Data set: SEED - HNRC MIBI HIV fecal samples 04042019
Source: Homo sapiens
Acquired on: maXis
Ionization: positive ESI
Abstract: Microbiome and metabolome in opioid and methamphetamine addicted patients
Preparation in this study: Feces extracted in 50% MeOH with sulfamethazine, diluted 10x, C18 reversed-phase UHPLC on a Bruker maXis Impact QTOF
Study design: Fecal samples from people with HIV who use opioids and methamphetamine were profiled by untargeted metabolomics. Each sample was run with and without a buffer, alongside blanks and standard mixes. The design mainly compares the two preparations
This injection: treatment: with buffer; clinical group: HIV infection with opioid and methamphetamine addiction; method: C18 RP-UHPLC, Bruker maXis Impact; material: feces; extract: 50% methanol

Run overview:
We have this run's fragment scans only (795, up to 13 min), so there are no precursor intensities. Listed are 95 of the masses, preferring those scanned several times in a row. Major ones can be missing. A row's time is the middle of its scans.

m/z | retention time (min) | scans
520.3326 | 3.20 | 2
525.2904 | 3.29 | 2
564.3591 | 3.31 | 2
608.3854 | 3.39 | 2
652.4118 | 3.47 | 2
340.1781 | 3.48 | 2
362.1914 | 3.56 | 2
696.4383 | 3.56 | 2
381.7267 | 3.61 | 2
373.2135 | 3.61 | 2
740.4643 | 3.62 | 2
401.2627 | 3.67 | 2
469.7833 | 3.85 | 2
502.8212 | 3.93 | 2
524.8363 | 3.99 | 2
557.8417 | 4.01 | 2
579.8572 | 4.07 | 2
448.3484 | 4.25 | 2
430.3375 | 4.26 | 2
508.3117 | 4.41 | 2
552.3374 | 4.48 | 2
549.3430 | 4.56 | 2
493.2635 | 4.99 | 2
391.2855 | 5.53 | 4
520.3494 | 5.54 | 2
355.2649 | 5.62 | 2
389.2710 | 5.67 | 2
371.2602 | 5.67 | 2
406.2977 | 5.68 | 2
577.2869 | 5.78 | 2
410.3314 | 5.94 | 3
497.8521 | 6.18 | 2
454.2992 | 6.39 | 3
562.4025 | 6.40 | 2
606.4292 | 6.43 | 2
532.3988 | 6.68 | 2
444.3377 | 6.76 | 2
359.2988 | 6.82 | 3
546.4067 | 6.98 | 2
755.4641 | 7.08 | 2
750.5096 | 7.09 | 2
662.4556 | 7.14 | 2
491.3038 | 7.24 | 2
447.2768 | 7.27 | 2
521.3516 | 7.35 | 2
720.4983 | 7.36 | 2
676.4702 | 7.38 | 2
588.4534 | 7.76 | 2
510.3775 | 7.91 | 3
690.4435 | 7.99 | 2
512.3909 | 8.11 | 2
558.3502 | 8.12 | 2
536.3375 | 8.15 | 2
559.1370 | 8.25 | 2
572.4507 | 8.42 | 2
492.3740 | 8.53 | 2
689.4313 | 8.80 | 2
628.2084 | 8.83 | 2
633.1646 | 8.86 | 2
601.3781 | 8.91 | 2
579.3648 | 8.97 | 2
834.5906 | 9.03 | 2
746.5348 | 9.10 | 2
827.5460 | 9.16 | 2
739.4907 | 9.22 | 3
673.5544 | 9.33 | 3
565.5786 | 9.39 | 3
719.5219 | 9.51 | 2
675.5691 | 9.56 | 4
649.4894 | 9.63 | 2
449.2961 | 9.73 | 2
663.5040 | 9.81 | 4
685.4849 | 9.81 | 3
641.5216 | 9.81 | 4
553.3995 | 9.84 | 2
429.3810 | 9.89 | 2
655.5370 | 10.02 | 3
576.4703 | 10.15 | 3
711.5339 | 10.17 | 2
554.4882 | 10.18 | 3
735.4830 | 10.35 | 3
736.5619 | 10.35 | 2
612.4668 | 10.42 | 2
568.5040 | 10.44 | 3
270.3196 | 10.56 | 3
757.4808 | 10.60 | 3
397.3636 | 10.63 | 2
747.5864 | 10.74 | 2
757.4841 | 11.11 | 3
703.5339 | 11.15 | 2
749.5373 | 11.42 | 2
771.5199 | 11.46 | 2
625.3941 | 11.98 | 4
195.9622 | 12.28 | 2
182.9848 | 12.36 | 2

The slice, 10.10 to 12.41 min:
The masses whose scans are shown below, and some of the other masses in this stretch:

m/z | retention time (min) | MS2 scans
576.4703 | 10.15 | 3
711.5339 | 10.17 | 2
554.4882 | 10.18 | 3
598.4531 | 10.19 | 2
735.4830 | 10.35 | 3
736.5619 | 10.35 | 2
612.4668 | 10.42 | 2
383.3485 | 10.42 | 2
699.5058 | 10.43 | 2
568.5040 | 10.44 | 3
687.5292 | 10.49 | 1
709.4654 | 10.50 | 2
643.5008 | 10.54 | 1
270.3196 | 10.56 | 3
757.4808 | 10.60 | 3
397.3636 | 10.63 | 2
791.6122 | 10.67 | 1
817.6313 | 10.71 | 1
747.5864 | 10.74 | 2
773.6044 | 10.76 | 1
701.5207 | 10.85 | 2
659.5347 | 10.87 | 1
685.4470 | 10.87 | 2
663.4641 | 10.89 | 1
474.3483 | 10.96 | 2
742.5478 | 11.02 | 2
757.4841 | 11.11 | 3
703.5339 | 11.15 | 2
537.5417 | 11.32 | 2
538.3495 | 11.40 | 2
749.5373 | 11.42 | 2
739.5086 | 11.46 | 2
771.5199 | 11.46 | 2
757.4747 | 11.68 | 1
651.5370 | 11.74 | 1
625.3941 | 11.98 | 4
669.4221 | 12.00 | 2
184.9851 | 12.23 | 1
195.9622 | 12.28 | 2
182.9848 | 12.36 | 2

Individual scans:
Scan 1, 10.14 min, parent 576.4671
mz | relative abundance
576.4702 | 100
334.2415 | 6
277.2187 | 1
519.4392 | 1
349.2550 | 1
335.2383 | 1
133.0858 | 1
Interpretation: Ranked ion formulas (unconfirmed): C32H66NO5S+, score 0.30.

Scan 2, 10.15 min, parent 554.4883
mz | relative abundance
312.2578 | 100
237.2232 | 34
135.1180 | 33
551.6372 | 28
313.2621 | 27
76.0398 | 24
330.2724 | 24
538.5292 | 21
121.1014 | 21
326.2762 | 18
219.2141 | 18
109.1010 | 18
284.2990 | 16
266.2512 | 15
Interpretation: Low-mass fragments fit 121.1014 C9H13+, 109.1010 C8H13+, 76.0398 C2H6NO2+.

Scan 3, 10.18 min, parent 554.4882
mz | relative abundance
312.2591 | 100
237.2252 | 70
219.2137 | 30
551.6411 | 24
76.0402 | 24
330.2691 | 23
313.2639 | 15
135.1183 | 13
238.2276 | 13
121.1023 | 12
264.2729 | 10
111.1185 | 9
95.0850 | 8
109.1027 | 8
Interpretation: Low-mass fragments fit 95.0850 C7H11+, 76.0402 C2H6NO2+.

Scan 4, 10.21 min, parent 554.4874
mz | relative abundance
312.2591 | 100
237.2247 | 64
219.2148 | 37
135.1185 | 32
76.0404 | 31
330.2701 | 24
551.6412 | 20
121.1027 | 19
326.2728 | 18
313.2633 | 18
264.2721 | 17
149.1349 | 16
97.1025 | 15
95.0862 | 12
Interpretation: Low-mass fragments fit 95.0862 C7H11+, 76.0404 C2H6NO2+.

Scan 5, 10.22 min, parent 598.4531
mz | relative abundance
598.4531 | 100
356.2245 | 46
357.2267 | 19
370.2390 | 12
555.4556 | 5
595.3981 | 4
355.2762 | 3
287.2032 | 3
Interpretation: Best ion formula, uncertain: C34H64NO5S+. Estimated probability 0.72.
Peak assignments:
- 598.4531 C34H64NO5S+ precursor
- 370.2390 C20H36NO3S+
- 356.2245 C19H34NO3S+
- 287.2032 C16H31O2S+

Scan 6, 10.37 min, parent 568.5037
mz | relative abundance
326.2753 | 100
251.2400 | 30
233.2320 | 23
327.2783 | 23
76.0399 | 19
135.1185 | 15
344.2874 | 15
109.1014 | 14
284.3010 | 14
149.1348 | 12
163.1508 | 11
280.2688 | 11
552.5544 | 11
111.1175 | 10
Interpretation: Low-mass fragments fit 111.1175 C8H15+, 109.1014 C8H13+, 76.0399 C2H6NO2+.

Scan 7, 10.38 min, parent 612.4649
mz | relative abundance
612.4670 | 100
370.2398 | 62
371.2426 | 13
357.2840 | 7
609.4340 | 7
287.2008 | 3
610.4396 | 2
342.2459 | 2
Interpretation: Best ion formula, uncertain: C37H64NaO5+. The selected precursor is its M+1 isotope peak.

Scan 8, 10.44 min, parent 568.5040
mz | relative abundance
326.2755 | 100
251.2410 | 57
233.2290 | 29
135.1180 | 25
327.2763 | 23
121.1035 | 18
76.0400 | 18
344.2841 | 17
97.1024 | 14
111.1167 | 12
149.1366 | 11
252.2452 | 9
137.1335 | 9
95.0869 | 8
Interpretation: Low-mass fragments fit 111.1167 C8H15+, 76.0400 C2H6NO2+.

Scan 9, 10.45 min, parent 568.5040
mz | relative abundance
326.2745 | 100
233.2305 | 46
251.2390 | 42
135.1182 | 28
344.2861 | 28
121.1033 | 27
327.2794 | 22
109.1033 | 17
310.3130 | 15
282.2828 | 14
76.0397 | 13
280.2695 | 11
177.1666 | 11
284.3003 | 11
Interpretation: Low-mass fragments fit 76.0397 C2H6NO2+.

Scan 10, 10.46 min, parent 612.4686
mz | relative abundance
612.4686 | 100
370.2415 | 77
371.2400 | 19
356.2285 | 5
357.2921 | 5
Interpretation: Best ion formula, uncertain: C35H66NO5S+. Estimated probability 0.72.
Peak assignments:
- 612.4686 C35H66NO5S+ precursor
- 370.2415 C20H36NO3S+
Ranked candidates for C35H65NO5S [M+H]+:
- CCCCCCCC=CCCC=CCCC=CC(O)C(CS(=O)(=O)O)NC(=O)CCCCCCCCCCCCCC, p=0.22
- something else, p=0.78

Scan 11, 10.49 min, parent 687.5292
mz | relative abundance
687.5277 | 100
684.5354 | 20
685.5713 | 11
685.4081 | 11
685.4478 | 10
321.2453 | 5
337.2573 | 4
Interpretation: Best ion formula, uncertain: C44H72NaO4+. This ion alone may not settle the call.

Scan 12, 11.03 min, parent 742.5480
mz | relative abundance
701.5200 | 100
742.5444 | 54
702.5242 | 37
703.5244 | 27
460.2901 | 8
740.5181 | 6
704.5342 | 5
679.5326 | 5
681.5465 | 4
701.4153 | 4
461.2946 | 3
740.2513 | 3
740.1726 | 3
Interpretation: Ranked ion formulas (unconfirmed): C41H76NO10+, score 0.31; C39H77NNaO10+, score 0.09.

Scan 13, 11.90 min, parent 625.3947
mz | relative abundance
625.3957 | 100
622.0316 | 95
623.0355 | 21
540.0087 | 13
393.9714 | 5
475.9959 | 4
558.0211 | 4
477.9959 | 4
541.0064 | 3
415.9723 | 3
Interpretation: Best ion formula, uncertain: C32H58NaO10+. This ion alone may not settle the call. Some main peaks are unassigned, so the spectrum may be mixed.

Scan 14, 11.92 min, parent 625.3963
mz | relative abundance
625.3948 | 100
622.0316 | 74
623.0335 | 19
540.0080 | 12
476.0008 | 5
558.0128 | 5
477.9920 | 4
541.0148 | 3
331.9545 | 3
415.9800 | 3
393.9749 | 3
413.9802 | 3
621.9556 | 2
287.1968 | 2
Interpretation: Best ion formula, uncertain: C32H58NaO10+. This ion alone may not settle the call. Some main peaks are unassigned, so the spectrum may be mixed.

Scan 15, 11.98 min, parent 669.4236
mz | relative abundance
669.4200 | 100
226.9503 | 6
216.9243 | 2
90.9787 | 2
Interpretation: Best ion formula, uncertain: C34H62NaO11+. This ion alone may not settle the call.

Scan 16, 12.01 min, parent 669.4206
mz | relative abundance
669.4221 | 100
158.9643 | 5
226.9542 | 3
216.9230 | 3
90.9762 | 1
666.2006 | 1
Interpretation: Composition C34H62NaO11+; not identified further. This ion alone may not settle the call.

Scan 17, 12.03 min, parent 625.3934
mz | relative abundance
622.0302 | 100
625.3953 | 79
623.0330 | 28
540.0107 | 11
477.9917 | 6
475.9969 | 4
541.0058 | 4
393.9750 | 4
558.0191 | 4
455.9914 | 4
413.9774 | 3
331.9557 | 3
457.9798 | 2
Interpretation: Composition C32H58NaO10+; not identified further. This ion alone may not settle the call. Some main peaks are unassigned, so the spectrum may be mixed.

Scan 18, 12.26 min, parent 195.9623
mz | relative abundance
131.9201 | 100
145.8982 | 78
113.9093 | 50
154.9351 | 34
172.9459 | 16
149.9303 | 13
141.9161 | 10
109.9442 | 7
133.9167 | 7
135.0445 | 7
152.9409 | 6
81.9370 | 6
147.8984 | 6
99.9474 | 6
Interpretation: Likely inorganic or metal-containing ion. Estimated probability 0.80.

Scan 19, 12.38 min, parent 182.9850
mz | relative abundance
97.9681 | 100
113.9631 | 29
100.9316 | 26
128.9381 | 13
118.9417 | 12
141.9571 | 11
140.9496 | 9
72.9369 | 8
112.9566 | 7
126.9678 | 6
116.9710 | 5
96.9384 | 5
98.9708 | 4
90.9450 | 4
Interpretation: Likely inorganic or metal-containing ion. Estimated probability 0.80.

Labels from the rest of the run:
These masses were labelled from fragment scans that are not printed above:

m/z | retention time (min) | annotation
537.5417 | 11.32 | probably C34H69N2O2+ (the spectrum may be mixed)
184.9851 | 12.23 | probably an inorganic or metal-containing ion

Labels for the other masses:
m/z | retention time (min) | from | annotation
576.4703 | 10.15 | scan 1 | no label
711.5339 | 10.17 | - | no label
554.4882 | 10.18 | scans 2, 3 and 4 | no label
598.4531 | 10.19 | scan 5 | tentatively C34H64NO5S+
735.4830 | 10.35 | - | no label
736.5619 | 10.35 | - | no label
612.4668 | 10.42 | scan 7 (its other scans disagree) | perhaps an isotope peak of C37H64NaO5+
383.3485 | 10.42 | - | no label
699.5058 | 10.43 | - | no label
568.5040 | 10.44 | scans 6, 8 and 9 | no label
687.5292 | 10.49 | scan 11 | tentatively C44H72NaO4+
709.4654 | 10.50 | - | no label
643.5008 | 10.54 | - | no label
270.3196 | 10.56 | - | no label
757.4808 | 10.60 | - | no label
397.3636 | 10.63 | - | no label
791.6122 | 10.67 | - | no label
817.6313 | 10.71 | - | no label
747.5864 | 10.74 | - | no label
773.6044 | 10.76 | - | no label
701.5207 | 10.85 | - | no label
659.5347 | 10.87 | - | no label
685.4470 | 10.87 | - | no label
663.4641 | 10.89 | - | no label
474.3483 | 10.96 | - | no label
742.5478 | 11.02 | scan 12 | no label
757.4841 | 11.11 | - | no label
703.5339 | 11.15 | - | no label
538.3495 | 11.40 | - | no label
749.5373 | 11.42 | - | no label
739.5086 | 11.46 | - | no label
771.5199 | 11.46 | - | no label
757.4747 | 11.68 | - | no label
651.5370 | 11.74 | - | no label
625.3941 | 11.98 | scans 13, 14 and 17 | tentatively C32H58NaO10+ (the spectrum may be mixed)
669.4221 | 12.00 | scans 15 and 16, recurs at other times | tentatively C34H62NaO11+ (perhaps background, or a peak's tail)
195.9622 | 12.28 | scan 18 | probably an inorganic or metal-containing ion
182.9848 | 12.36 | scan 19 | probably an inorganic or metal-containing ion